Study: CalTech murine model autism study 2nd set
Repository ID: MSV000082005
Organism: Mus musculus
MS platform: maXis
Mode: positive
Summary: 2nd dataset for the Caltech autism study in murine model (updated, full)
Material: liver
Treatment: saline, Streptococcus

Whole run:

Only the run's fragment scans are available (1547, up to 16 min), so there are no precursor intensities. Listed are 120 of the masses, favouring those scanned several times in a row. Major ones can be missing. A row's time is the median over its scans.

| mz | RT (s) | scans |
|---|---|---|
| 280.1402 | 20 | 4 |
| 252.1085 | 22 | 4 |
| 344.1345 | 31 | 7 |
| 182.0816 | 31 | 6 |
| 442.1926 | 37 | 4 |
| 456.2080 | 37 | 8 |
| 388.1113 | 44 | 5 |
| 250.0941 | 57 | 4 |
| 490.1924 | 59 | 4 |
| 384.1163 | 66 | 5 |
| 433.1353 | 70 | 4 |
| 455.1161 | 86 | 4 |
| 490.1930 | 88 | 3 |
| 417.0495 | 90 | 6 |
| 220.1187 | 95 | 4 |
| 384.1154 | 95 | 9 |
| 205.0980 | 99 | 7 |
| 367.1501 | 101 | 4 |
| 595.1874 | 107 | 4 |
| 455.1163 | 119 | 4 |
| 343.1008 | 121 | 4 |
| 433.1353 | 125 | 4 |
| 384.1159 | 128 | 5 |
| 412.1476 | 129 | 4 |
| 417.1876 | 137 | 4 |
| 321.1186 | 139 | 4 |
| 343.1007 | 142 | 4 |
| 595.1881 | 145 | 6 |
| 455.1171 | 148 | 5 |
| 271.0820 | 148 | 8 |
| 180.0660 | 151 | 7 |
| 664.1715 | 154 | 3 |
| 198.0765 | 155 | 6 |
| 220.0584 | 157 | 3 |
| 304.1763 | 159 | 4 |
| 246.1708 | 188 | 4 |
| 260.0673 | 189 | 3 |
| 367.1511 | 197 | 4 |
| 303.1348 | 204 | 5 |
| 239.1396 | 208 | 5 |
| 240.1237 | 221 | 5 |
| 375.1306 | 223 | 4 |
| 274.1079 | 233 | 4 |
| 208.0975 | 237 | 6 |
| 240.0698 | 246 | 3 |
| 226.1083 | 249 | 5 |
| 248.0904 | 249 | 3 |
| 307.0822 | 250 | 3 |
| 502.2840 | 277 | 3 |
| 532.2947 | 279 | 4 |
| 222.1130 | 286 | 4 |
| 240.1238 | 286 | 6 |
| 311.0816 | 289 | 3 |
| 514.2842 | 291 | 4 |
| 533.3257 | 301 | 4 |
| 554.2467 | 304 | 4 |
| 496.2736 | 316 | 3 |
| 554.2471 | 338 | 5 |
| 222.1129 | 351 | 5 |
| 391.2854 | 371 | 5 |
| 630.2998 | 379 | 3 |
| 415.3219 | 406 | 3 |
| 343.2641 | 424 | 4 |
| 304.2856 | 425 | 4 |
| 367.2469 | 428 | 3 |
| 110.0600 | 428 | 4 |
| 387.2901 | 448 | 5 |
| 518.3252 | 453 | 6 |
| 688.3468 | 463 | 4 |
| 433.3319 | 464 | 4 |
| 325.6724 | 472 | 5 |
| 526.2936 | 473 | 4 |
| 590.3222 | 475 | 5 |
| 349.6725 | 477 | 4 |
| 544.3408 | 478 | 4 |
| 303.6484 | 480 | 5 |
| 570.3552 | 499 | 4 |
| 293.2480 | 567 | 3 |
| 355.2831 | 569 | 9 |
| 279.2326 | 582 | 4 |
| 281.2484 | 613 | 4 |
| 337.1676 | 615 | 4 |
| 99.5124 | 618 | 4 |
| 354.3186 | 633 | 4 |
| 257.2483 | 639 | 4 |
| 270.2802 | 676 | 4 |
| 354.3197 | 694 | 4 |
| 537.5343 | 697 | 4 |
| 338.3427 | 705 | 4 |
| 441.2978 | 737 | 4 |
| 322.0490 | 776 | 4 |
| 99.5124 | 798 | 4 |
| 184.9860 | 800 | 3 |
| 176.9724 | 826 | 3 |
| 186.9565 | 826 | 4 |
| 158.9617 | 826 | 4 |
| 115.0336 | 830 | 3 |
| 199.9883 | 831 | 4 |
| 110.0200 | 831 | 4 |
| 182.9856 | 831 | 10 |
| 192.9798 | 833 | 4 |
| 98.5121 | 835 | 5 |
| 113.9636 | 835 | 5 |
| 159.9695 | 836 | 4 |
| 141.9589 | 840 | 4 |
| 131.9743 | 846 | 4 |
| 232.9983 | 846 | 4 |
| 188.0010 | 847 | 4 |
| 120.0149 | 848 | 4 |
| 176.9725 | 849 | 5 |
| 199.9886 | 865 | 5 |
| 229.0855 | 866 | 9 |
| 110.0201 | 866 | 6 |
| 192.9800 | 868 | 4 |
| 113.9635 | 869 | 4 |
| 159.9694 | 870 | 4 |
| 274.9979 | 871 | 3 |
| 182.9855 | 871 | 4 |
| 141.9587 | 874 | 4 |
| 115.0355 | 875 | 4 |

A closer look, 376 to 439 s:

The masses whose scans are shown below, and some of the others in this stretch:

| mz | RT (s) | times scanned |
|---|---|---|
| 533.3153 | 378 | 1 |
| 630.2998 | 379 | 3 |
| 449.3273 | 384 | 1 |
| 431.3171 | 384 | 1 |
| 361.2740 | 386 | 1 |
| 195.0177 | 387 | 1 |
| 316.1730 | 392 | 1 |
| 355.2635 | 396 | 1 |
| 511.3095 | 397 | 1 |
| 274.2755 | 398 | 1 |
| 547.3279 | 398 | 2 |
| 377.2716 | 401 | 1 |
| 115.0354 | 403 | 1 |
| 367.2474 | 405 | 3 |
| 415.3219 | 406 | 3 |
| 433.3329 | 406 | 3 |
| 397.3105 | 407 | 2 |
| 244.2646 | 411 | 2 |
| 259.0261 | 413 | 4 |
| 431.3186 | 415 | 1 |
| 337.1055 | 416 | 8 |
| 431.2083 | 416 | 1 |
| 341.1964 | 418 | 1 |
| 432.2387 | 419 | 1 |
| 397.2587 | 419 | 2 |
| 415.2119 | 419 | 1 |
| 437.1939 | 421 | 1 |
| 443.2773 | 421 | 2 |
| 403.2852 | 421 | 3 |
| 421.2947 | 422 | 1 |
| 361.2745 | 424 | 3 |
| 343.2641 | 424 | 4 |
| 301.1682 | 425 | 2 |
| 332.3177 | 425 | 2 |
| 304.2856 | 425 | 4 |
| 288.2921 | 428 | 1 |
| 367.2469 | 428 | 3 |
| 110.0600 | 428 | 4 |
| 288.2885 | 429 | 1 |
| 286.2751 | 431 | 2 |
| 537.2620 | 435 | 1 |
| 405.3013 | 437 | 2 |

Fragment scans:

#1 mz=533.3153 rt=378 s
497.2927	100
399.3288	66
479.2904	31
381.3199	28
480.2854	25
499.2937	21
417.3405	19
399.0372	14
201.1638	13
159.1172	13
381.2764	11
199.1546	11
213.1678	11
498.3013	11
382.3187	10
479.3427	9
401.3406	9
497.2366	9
Ion C27H49O8S+, likely [M+H]+ of C27H48O8S; structure open. (p = 0.82).
Assigned peaks: 498.3013 C27H46O6S+•; 497.2927 C27H45O6S+ (loss of 2 H2O); 417.3405 C24H49O3S+ (loss of C3O5); 399.3288 C24H47O2S+ (loss of C3H2O6); 381.3199 C24H45OS+ (loss of C3H4O7); 213.1678 C13H25S+; 201.1638 C15H21+; 159.1172 C12H15+

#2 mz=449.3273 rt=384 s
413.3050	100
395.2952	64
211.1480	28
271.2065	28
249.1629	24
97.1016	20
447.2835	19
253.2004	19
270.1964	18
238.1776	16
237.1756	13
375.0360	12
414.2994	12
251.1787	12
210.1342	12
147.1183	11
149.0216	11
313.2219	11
Composition C27H45O5+; not identified further. (p = 0.96).
Assigned peaks: 413.3050 C27H41O3+ (loss of 2 H2O); 395.2952 C27H39O2+ (loss of 3 H2O); 271.2065 C19H27O+ (loss of C8H18O4); 270.1964 C19H26O+•; 211.1480 C16H19+; 147.1183 C11H15+; 97.1016 C7H13+

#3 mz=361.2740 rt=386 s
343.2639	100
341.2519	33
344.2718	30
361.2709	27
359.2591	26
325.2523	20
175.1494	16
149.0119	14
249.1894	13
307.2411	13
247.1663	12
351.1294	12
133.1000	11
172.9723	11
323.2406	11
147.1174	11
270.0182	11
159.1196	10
Composition C23H37O3+; not identified further. (p = 1.00).
Chance of each structure for C23H36O3 [M+H]+: CC(CC(=O)O)C1CCC2C3CC=C4CC(O)CCC4(C)C3CCC12C 0.38; something else 0.62
Assigned peaks: 361.2709 C23H37O3+ (precursor); 344.2718 C23H36O2+•; 343.2639 C23H35O2+ (loss of H2O); 325.2523 C23H33O+ (loss of 2 H2O); 307.2411 C23H31+ (loss of 3 H2O); 175.1494 C13H19+ (loss of C10H18O3); 147.1174 C11H15+

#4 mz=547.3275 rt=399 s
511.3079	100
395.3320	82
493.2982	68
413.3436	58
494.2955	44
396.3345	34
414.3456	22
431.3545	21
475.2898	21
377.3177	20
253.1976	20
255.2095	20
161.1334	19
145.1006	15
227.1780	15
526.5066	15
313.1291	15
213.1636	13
Ion formula probably C28H51O8S+. This scan alone may not settle the call. (p = 0.83).
Assigned peaks: 511.3079 C28H47O6S+ (loss of 2 H2O); 493.2982 C28H45O5S+ (loss of 3 H2O); 475.2898 C28H43O4S+; 431.3545 C25H51O3S+ (loss of C3O5); 413.3436 C25H49O2S+ (loss of C3H2O6); 395.3320 C25H47OS+ (loss of C3H4O7); 313.1291 C15H21O7+; 255.2095 C19H27+; 213.1636 C16H21+; 161.1334 C12H17+; 145.1006 C11H13+

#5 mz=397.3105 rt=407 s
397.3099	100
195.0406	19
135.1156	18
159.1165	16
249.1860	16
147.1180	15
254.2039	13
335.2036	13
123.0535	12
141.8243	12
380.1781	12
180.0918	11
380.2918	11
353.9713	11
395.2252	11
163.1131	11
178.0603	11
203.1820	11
Composition C27H41O2+; not identified further. This scan alone may not settle the call.

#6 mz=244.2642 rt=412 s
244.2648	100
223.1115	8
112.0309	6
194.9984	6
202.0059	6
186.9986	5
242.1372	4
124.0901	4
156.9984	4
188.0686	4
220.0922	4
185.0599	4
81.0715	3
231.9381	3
Ion formula probably C15H34NO+. This scan alone may not settle the call.

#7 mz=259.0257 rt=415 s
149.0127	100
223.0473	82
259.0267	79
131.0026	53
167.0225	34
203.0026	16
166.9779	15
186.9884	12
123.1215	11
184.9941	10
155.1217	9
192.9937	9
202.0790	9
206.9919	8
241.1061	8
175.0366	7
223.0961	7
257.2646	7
Likely metal adduct ion. (p = 0.63)

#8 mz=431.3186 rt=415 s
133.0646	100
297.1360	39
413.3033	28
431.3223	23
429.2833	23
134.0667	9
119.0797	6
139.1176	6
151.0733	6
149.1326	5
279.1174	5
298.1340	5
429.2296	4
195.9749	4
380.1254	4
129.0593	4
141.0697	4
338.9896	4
Ion formula probably C27H43O4+. This scan alone may not settle the call. (p = 0.88).
Assigned peaks: 413.3033 C27H41O3+ (loss of H2O); 149.1326 C11H17+; 133.0646 C9H9O+

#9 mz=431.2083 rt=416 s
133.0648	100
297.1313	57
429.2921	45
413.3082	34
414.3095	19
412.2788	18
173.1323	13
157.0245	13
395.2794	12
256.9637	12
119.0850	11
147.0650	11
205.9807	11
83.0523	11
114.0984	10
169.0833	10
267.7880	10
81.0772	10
Ion formula probably C24H31O7+. This scan alone may not settle the call.

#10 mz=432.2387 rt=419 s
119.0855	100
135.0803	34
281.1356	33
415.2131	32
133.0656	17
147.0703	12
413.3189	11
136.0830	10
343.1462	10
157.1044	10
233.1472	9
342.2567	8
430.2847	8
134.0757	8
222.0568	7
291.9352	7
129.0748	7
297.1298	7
Composition C24H34NO6+; not identified further. (p = 0.91).
Assigned peaks: 415.2131 C24H31O6+ (loss of NH3); 222.0568 C14H8NO2+; 135.0803 C9H11O+; 133.0656 C9H9O+; 119.0855 C9H11+

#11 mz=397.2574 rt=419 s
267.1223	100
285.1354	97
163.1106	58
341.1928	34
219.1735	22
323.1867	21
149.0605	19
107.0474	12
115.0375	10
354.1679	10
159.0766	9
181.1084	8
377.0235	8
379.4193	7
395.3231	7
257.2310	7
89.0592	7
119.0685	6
Ion formula probably C22H37O6+. This scan alone may not settle the call. (p = 0.72).
Chance of each structure for C22H36O6 [M+H]+: CC(C)(C)c1cc(CCC(=O)OCC(CO)(CO)CO)cc(C(C)(C)C)c1O 0.24; something else 0.76
Assigned peaks: 323.1867 C18H27O5+ (loss of C4H10O); 285.1354 C14H21O6+ (loss of C8H16); 267.1223 C14H19O5+ (loss of C8H18O); 219.1735 C15H23O+ (loss of C7H14O5); 181.1084 C7H17O5+; 149.0605 C9H9O2+

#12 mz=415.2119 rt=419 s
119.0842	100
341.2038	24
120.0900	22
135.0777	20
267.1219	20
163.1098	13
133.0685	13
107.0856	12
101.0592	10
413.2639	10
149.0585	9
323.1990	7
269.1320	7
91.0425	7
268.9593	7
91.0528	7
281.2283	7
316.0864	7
Ion formula probably C24H31O6+. This scan alone may not settle the call.

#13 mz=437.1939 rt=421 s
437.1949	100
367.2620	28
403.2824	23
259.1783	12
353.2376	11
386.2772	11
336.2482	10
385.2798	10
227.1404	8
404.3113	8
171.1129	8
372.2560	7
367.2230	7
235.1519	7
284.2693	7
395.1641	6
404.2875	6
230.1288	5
Ion formula probably C24H30NaO6+. Another ion of the same compound would help confirm this. Much of the strong signal is not assigned to this ion.

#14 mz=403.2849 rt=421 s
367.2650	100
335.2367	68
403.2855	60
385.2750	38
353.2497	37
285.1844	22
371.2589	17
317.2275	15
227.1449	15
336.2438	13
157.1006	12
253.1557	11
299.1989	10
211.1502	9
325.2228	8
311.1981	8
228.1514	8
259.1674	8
Composition C25H39O4+; not identified further. (p = 0.99).
Assigned peaks: 403.2855 C25H39O4+ (precursor); 385.2750 C25H37O3+ (loss of H2O); 371.2589 C24H35O3+ (loss of CH4O); 367.2650 C25H35O2+ (loss of 2 H2O); 353.2497 C24H33O2+; 336.2438 C24H32O+•; 335.2367 C24H31O+; 317.2275 C24H29+; 299.1989 C20H27O2+ (loss of C5H12O2); 285.1844 C19H25O2+ (loss of C6H14O2); 227.1449 C16H19O+ (loss of C9H20O3); 211.1502 C16H19+ (loss of C9H20O4); 157.1006 C12H13+

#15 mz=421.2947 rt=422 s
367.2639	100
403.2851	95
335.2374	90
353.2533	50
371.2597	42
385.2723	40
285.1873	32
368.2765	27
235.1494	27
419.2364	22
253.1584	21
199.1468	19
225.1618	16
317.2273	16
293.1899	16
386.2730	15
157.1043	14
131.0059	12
Ion C25H41O5+, likely [M+H]+ of C25H40O5; structure open. (p = 0.80).
Chance of each structure for C25H40O5 [M+H]+: COC(=O)CCC(C)C1CCC2C3C(=O)CC4CC(O)CCC4(C)C3CC(O)C12C 0.20; COC(=O)CCC(C)C1CCC2C3CCC4CC(O)CCC4(C)C3C(=O)C(O)C12C 0.08; COC(=O)CCC(C)C1CCC2C3C(O)CC4CC(=O)CCC4(C)C3CC(O)C12C 0.06; COC(=O)CCC(C)C1CCC2C3CCC4CC(O)CCC4(C)C3C(O)C(=O)C12C 0.04; something else 0.62
Assigned peaks: 403.2851 C25H39O4+ (loss of H2O); 385.2723 C25H37O3+ (loss of 2 H2O); 371.2597 C24H35O3+; 367.2639 C25H35O2+ (loss of 3 H2O); 335.2374 C24H31O+; 317.2273 C24H29+

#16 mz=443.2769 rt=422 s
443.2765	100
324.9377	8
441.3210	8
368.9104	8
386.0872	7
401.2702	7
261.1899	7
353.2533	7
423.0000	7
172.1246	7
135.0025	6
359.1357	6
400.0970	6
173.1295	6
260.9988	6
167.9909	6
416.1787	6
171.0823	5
Appears at about the same time as scan 15, and the two masses fit one molecule, C25H40O5, as [M+H]+ there and [M+Na]+ here. The ion is then C25H40NaO5+.

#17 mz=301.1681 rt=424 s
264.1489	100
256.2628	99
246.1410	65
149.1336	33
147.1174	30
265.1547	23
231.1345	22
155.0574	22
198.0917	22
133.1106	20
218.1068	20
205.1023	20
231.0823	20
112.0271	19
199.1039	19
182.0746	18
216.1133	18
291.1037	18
Fragments with one fitting formula: 149.1336 C11H17+, 147.1174 C11H15+. No confident formula. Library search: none.

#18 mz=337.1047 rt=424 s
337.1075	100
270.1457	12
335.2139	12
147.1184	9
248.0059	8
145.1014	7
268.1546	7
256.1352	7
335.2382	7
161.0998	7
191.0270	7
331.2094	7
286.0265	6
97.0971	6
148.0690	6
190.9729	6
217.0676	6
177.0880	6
Fragments with one fitting formula: 147.1184 C11H15+, 145.1014 C11H13+. No confident formula. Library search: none.

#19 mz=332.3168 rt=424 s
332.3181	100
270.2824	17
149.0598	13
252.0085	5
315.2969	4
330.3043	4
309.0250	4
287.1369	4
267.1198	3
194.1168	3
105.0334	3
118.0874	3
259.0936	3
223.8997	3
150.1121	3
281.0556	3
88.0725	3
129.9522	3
Ion formula probably C19H42NO3+.

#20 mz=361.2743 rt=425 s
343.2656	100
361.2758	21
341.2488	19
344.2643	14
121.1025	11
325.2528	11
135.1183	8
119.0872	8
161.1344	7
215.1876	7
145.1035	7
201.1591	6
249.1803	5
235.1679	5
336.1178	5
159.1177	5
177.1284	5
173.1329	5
Ion C23H37O3+, likely [M+H]+ of C23H36O3; structure open. (p = 0.82).
Chance of each structure for C23H36O3 [M+H]+: CC(CC(=O)O)C1CCC2C3CC=C4CC(O)CCC4(C)C3CCC12C 0.31; CC(CO)C1CCC2C3CCC4C=C(C(=O)O)CCC4(C)C3CCC12C 0.05; something else 0.64
Assigned peaks: 361.2758 C23H37O3+ (precursor); 343.2656 C23H35O2+ (loss of H2O); 325.2528 C23H33O+ (loss of 2 H2O); 235.1679 C15H23O2+ (loss of C8H14O); 177.1284 C12H17O+ (loss of C11H20O2); 173.1329 C13H17+ (loss of C10H20O3); 159.1177 C12H15+; 135.1183 C10H15+; 121.1025 C9H13+

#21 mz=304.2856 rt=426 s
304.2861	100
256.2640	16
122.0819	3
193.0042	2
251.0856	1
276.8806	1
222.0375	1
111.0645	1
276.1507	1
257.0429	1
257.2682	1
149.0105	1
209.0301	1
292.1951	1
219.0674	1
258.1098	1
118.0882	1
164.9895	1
Ion formula probably C17H38NO3+. (p = 0.83).
Assigned peaks: 304.2861 C17H38NO3+ (precursor); 256.2640 C16H34NO+ (loss of CH4O2); 122.0819 C4H12NO3+ (loss of C13H26)

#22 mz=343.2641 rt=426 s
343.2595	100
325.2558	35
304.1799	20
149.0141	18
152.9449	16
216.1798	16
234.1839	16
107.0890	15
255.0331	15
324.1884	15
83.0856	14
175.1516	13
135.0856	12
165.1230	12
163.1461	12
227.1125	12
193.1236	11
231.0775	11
Elutes with scan 20, and the two masses fit one molecule, C23H36O3, as [M+H]+ there and [M+H-H2O]+ here. From this scan alone: Fragments with one fitting formula: 83.0856 C6H11+. No confident formula. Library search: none.

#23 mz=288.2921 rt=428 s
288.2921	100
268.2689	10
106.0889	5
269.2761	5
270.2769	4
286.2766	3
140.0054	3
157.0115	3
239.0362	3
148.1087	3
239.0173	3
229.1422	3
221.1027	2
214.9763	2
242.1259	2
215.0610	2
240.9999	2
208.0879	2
Ion formula probably C17H38NO2+. This scan alone may not settle the call.

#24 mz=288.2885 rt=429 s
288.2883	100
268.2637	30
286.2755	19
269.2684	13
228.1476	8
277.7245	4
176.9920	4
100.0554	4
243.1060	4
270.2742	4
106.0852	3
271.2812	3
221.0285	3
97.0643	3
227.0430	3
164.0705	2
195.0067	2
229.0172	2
Ion formula probably C17H38NO2+. This scan alone may not settle the call.

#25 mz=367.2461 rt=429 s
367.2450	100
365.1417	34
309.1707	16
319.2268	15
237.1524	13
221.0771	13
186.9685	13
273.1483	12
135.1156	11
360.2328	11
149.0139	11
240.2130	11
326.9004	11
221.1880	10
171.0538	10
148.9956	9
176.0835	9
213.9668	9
Precursor loses C6H10O4 to 221.1880. No confident formula. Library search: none.

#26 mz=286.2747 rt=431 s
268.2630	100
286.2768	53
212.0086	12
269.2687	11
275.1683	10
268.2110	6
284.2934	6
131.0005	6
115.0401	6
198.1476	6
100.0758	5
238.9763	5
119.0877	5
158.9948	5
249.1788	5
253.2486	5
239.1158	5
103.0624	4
Ion C17H36NO2+, likely [M+H]+ of C17H35NO2; structure open. (p = 0.82).
Assigned peaks: 286.2768 C17H36NO2+ (precursor); 268.2630 C17H34NO+ (loss of H2O); 100.0758 C5H10NO+ (loss of C12H26O)

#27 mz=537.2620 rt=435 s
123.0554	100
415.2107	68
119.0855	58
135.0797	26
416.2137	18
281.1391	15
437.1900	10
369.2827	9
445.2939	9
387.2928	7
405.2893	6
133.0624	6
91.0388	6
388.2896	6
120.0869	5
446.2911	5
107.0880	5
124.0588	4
Fragments with one fitting formula: 119.0855 C9H11+, 91.0388 C3H7O3+. No confident formula. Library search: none.

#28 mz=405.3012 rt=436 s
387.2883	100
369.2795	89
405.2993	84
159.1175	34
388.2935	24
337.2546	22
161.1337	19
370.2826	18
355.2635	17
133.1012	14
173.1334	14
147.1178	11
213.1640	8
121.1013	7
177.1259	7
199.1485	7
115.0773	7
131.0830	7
Ion C25H41O4+, likely [M+H]+ of C25H40O4; structure open. (p = 0.95).
Assigned peaks: 405.2993 C25H41O4+ (precursor); 387.2883 C25H39O3+ (loss of H2O); 369.2795 C25H37O2+ (loss of 2 H2O); 355.2635 C24H35O2+; 337.2546 C24H33O+; 213.1640 C16H21+ (loss of C9H20O4); 199.1485 C15H19+; 173.1334 C13H17+; 161.1337 C12H17+; 159.1175 C12H15+; 147.1178 C11H15+; 133.1012 C10H13+; 121.1013 C9H13+

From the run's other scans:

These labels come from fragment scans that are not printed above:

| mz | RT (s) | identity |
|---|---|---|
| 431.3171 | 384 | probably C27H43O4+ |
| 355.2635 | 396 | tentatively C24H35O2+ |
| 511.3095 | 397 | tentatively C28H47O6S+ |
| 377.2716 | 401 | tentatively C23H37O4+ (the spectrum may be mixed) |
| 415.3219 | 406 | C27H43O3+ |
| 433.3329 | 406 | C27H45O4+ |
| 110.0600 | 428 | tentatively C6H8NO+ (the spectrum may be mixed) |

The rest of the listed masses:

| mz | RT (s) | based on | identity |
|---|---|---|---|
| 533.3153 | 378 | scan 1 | probably C27H48O8S [M+H]+ |
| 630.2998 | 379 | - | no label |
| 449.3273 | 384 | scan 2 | C27H45O5+ |
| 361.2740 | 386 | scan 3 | C23H37O3+ |
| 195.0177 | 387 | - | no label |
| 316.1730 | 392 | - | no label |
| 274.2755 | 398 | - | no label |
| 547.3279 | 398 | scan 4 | tentatively C28H51O8S+ |
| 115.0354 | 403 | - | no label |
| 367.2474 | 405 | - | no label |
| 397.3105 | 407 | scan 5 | probably C27H41O2+ |
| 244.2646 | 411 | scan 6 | tentatively C15H34NO+ |
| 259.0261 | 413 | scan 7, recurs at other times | probably a metal adduct ion (perhaps background, or a peak's tail) |
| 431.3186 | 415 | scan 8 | tentatively C27H43O4+ |
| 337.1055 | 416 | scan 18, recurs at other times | no label (perhaps background, or a peak's tail) |
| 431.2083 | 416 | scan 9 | tentatively C24H31O7+ |
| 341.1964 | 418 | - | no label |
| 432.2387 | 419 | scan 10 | C24H34NO6+ |
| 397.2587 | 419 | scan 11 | tentatively C22H37O6+ |
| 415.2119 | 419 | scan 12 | tentatively C24H31O6+ |
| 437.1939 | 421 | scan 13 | tentatively C24H30NaO6+ (the spectrum may be mixed) |
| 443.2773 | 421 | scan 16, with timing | probably [M+Na]+ of the molecule that gives 421.2947 (C25H40O5) |
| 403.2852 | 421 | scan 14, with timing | probably [M+H-H2O]+ of the molecule that gives 421.2947 (C25H40O5) |
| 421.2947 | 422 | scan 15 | probably C25H40O5 [M+H]+ |
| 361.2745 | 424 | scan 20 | probably C23H36O3 [M+H]+ |
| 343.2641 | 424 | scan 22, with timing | probably [M+H-H2O]+ of the molecule that gives 361.2745 (C23H36O3) |
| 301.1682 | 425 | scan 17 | no label |
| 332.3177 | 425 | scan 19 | tentatively C19H42NO3+ |
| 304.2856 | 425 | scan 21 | tentatively C17H38NO3+ |
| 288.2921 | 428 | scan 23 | tentatively C17H38NO2+ |
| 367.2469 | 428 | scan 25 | no label |
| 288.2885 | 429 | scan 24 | tentatively C17H38NO2+ |
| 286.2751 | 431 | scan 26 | probably C17H35NO2 [M+H]+ |
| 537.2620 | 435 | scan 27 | no label |
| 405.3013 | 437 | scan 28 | probably C25H40O4 [M+H]+ |

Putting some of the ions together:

- At 422 s, 3 masses probably come from one molecule, C25H40O5: 421.2947 [M+H]+, 443.2773 [M+Na]+ and 403.2852 [M+H-H2O]+.
- At 424 s, 2 masses probably come from one molecule, C23H36O3: 361.2745 [M+H]+ and 343.2641 [M+H-H2O]+.